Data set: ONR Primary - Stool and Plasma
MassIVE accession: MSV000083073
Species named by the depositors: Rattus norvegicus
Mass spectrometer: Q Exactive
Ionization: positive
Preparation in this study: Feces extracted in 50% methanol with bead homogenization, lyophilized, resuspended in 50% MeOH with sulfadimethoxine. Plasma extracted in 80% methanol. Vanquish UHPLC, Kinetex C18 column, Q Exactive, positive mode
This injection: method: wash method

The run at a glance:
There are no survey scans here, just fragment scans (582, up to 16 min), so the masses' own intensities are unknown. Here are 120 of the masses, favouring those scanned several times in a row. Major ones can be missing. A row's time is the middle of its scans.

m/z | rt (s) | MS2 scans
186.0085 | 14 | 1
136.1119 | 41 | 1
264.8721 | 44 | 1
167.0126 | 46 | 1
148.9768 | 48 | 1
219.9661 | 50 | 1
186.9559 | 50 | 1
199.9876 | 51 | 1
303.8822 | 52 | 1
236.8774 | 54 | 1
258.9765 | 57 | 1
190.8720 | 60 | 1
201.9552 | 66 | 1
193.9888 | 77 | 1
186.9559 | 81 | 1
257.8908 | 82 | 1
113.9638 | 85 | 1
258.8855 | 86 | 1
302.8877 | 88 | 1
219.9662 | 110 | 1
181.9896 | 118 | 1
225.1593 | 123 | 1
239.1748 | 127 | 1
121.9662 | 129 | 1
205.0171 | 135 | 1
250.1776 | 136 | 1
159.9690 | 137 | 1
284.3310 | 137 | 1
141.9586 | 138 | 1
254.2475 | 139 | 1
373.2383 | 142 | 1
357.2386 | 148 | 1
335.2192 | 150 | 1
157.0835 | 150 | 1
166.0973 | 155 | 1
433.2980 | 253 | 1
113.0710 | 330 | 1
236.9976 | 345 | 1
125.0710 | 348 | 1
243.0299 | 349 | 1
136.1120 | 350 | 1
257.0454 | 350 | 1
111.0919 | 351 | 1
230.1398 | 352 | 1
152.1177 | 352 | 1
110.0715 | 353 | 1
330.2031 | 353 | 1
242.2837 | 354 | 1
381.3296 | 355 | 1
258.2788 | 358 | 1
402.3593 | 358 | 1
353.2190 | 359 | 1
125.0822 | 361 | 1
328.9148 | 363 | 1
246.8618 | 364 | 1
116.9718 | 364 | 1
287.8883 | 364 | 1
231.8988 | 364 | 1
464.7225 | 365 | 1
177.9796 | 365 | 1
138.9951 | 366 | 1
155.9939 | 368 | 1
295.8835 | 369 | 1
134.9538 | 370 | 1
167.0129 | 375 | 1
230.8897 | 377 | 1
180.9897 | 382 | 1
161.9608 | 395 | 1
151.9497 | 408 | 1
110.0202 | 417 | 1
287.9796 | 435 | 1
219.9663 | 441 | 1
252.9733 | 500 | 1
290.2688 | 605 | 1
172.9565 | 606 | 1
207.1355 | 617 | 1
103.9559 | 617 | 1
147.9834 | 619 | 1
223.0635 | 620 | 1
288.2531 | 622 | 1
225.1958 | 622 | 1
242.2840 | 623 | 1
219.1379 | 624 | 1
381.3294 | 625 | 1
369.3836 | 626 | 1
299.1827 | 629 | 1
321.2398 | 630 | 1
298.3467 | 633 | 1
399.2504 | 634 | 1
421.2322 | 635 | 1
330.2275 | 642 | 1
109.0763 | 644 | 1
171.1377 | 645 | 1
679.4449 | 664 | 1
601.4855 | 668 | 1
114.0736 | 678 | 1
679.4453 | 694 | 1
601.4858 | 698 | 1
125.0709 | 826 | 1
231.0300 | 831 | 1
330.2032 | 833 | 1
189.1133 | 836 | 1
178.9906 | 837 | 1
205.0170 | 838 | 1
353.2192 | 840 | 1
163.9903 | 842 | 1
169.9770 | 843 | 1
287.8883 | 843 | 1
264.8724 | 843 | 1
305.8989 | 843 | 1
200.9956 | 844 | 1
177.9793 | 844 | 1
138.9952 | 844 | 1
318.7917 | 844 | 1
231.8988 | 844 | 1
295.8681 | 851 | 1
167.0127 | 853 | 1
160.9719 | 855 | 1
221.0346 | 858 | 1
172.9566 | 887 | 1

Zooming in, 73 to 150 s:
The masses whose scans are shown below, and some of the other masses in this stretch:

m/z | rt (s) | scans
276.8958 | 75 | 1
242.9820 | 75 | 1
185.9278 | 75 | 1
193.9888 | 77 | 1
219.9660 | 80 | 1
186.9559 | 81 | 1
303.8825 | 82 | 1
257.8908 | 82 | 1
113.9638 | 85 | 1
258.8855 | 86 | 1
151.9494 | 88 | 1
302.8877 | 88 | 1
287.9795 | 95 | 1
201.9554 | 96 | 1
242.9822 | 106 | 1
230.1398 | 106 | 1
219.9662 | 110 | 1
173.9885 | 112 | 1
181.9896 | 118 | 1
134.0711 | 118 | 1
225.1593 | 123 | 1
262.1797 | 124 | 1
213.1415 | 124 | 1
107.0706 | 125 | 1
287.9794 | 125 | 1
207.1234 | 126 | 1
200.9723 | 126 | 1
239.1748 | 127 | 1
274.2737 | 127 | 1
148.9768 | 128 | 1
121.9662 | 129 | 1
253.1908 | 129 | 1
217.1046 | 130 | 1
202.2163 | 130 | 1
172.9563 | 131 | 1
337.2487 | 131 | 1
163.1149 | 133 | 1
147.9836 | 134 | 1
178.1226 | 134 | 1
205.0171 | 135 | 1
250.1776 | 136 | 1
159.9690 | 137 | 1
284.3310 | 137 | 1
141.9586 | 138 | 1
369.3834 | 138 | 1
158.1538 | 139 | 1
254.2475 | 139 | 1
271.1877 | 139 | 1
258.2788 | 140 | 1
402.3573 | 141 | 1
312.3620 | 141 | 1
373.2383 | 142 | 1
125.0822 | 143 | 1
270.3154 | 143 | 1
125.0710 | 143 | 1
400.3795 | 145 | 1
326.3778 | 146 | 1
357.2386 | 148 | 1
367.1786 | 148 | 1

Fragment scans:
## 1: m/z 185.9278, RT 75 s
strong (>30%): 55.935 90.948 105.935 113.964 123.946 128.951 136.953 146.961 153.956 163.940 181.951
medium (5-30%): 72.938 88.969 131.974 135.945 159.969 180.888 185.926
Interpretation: Likely inorganic or metal-containing ion. Confidence 0.80.

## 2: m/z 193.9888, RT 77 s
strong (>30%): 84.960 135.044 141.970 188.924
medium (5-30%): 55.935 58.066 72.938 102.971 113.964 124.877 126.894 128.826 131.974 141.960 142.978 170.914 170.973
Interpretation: Likely inorganic or metal-containing ion. Confidence 0.65.

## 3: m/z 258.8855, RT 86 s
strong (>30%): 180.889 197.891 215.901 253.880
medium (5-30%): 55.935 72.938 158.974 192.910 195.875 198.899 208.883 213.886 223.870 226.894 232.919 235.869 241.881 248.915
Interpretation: Likely inorganic or metal-containing ion. Confidence 0.80.

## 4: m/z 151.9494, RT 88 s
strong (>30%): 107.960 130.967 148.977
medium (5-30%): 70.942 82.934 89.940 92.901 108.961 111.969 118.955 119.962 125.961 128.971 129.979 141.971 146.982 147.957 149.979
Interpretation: Likely inorganic or metal-containing ion. Confidence 0.80.

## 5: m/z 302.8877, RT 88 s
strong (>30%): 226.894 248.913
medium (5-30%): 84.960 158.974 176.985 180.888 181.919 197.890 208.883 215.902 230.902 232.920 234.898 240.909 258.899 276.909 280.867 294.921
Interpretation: Likely inorganic or metal-containing ion. Confidence 0.65.

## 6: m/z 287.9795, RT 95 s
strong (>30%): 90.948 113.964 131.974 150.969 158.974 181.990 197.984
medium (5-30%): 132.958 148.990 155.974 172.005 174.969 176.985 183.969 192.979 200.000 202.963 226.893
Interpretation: Likely inorganic or metal-containing ion. Confidence 0.80.

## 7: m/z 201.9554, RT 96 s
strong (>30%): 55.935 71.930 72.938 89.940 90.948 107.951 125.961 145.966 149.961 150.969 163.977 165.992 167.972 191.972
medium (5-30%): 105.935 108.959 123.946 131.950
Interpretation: Likely inorganic or metal-containing ion. Confidence 0.80.

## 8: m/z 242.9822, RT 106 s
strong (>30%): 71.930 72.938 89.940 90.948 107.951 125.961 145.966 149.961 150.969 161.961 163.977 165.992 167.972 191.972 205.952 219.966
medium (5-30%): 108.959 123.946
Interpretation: Likely inorganic or metal-containing ion. Confidence 0.80.

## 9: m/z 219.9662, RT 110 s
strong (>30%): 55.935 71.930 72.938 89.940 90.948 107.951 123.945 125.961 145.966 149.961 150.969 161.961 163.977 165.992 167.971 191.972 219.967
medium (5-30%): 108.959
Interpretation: Likely inorganic or metal-containing ion. Confidence 0.80.

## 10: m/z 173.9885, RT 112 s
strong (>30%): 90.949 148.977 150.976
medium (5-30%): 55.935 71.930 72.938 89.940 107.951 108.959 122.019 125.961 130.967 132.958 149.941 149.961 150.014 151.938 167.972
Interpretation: Likely inorganic or metal-containing ion. Confidence 0.80.

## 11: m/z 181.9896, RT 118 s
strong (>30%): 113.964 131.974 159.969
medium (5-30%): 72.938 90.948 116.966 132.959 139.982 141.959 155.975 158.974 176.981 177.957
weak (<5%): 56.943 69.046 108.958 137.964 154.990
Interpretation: Likely inorganic or metal-containing ion. Confidence 0.80.

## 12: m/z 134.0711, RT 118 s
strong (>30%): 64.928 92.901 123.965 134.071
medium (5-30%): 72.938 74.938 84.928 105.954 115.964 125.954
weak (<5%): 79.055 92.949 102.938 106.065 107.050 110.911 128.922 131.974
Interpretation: Composition C7H8N3+; not identified further. Some main peaks are unassigned, so the spectrum may be mixed.

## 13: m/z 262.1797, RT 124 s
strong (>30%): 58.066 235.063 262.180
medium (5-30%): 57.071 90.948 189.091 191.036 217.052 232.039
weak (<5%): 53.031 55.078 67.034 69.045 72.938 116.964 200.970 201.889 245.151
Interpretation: Ion formula probably C16H24NO2+.

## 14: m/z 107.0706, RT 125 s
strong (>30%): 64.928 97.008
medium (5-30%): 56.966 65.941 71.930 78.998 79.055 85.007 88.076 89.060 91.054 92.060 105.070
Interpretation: C4H11O3+; most likely C4H10O3 as [M+H]+. No structure assigned. Some main peaks are unassigned, so the spectrum may be mixed.

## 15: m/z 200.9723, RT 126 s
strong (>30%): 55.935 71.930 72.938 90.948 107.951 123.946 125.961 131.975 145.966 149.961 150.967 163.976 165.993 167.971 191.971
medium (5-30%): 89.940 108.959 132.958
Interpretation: Likely inorganic or metal-containing ion. Confidence 0.80.

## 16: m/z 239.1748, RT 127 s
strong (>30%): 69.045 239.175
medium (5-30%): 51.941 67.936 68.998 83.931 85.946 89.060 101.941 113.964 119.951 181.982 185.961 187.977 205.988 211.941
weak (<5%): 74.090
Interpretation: C13H23N2O2+; most likely C13H22N2O2 as [M+H]+. No structure assigned.

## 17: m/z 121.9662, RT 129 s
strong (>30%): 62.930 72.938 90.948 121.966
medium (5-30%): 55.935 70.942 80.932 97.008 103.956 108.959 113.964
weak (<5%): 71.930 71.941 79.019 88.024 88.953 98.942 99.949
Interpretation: Likely inorganic or metal-containing ion. Confidence 0.80.

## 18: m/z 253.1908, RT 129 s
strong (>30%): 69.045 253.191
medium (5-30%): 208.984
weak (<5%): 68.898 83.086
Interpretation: Ion formula probably C14H25N2O2+. Confidence 0.83.
Annotated peaks: 253.191 = C14H25N2O2+ (precursor) | 83.086 = C6H11+ | 69.045 = C3H5N2+
Possible structures for C14H24N2O2 [M+H]+ (probability): 11-imidazol-1-ylundecanoic acid, O=C(O)CCCCCCCCCCn1ccnc1 (0.11) | other (0.89)

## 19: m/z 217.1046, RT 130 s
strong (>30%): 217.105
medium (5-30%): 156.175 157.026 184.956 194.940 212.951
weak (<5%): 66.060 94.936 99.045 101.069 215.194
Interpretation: Formula: undetermined. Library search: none.

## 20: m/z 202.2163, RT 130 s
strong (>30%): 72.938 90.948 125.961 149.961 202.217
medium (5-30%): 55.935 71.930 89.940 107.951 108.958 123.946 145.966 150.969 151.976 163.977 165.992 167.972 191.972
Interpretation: Ion formula probably C12H28NO+. Some main peaks are unassigned, so the spectrum may be mixed.

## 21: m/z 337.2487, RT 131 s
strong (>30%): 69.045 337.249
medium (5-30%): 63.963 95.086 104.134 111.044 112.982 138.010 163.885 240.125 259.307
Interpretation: Candidate ion formulas, none certain: C19H33N2O3+, score 0.50. The first would be C19H32N2O3 as [M+H]+. Assuming C19H33N2O3+: fragments: 111.044 C6H7O2+, 95.086 C7H11+, 69.045 C3H5N2+. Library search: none.

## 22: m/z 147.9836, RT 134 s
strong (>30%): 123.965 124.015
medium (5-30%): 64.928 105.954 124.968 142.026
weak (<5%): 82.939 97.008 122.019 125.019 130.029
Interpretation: Likely inorganic or metal-containing ion. Confidence 0.80.

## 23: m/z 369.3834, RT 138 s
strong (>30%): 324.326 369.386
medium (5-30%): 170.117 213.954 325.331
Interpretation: C23H49N2O+; most likely C23H48N2O as [M+H]+. No structure assigned. Confidence 0.78.
Annotated peaks: 369.386 = C23H49N2O+ (precursor) | 324.326 = C21H42NO+
Possible structures for C23H48N2O [M+H]+ (probability): Stearamidopropyl dimethylamine, CCCCCCCCCCCCCCCCCC(=O)NCCCN(C)C (0.41) | N-[3-(dimethylamino)propyl]-16-methylheptadecanamide, CC(C)CCCCCCCCCCCCCCC(=O)NCCCN(C)C (0.26) | N-[1-(dimethylamino)propan-2-yl]octadecanamide, CCCCCCCCCCCCCCCCCC(=O)NC(C)CN(C)C (0.04) | other (0.29)

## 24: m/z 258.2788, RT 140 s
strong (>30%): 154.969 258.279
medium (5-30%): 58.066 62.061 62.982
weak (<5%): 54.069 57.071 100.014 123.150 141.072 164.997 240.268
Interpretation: C16H36NO+; most likely C16H35NO as [M+H]+. No structure assigned.

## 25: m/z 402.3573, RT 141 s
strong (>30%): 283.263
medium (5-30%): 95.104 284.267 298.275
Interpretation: Ion formula probably C23H48NO4+. Confidence 0.89.
Annotated peaks: 298.275 = C18H36NO2+ | 283.263 = C18H35O2+
Possible structures (probability): 12-(oxan-2-yloxy)octadecanoic acid, CCCCCCC(CCCCCCCCCCC(=O)O)OC1CCCCO1 as [M+NH4]+ (0.05) | 2-hexadecanoyloxyethyl-bis(2-hydroxyethyl)-methylazanium, CCCCCCCCCCCCCCCC(=O)OCC[N+](C)(CCO)CCO as [M]+ (0.05) | CCCCCCCCCCCCCCCC(=O)OCCN(C)CCOCCO as [M+H]+ (in silico) (0.03) | other (0.87)

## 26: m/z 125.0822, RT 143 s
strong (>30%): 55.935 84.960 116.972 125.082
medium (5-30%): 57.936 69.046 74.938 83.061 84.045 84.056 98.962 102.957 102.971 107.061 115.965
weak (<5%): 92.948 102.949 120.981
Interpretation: Ion formula probably C5H9N4+.

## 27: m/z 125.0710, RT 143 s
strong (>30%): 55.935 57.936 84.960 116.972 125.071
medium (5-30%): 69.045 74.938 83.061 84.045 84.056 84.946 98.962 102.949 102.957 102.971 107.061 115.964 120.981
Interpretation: Ion formula probably C6H9N2O+.

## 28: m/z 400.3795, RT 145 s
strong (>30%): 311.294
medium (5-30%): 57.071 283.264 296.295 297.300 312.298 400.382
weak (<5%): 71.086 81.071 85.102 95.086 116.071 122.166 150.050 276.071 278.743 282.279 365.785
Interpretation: Ion formula probably C24H50NO3+. Confidence 0.86.
Annotated peaks: 400.382 = C24H50NO3+ (precursor) | 311.294 = C20H39O2+ | 296.295 = C19H38NO+ | 283.264 = C18H35O2+ | 282.279 = C18H36NO+ | 95.086 = C7H11+ | 71.086 = C5H11+ | 57.071 = C4H9+
Possible structures for C24H50NO3 [M]+ (probability): 2-hydroxyethyl-dimethyl-(2-octadecanoyloxyethyl)azanium, CCCCCCCCCCCCCCCCCC(=O)OCC[N+](C)(C)CCO (0.26) | other (0.74)

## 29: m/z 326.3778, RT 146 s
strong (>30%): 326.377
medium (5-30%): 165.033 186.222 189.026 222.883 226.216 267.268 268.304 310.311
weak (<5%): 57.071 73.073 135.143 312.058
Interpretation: Ion formula probably C22H48N+.

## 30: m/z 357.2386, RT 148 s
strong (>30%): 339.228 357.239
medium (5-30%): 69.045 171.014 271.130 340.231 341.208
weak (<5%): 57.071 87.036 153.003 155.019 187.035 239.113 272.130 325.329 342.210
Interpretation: Precursor loses H2O to 339.228. Candidate ion formulas, none certain: C18H33N2O5+, score 0.92. The first would be C18H32N2O5 as [M+H]+. Assuming C18H33N2O5+: assigned ions: 341.208 C17H29N2O5+, 339.228 C18H31N2O4+, 271.130 C12H19N2O5+, 69.045 C3H5N2+. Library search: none.

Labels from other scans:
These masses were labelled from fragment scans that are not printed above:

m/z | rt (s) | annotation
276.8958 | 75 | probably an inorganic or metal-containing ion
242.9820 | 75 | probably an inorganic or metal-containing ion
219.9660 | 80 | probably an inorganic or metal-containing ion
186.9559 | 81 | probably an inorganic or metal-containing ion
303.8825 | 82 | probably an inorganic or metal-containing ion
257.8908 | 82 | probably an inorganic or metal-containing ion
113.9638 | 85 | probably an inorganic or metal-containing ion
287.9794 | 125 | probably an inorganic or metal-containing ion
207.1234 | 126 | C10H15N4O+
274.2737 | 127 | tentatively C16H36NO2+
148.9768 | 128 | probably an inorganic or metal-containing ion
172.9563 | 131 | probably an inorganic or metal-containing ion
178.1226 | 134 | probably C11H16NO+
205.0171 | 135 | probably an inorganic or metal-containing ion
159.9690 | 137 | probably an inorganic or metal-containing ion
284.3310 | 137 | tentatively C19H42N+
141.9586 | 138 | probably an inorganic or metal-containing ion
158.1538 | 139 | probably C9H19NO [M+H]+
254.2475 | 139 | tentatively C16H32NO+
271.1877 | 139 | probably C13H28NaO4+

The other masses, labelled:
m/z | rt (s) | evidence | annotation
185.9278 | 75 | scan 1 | probably an inorganic or metal-containing ion
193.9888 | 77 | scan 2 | probably an inorganic or metal-containing ion
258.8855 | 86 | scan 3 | probably an inorganic or metal-containing ion
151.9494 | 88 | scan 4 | probably an inorganic or metal-containing ion
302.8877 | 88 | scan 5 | probably an inorganic or metal-containing ion
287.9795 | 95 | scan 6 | probably an inorganic or metal-containing ion
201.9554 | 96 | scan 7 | probably an inorganic or metal-containing ion
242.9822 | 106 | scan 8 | probably an inorganic or metal-containing ion
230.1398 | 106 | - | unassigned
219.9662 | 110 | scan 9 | probably an inorganic or metal-containing ion
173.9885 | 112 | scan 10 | probably an inorganic or metal-containing ion
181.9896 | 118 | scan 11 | probably an inorganic or metal-containing ion
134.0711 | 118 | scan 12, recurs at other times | probably C7H8N3+ (the spectrum may be mixed) (perhaps background, or a peak's tail)
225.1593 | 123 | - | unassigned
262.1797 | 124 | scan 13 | tentatively C16H24NO2+
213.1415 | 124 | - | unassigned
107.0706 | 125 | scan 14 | probably C4H10O3 [M+H]+ (the spectrum may be mixed)
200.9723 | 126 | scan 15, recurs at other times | probably an inorganic or metal-containing ion (perhaps background, or a peak's tail)
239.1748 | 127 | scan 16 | probably C13H22N2O2 [M+H]+
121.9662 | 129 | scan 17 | probably an inorganic or metal-containing ion
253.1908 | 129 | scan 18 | tentatively C14H25N2O2+
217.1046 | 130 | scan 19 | unassigned
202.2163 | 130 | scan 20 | tentatively C12H28NO+ (the spectrum may be mixed)
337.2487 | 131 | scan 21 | unassigned
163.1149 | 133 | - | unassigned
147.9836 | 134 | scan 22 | probably an inorganic or metal-containing ion
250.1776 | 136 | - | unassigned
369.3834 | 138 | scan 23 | probably C23H48N2O [M+H]+
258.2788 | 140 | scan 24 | probably C16H35NO [M+H]+
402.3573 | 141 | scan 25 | tentatively C23H48NO4+
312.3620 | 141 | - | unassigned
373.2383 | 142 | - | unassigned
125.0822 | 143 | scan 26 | tentatively C5H9N4+
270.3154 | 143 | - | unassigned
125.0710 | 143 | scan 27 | tentatively C6H9N2O+
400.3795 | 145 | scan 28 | tentatively C24H50NO3+
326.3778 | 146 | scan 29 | tentatively C22H48N+
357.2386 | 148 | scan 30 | unassigned
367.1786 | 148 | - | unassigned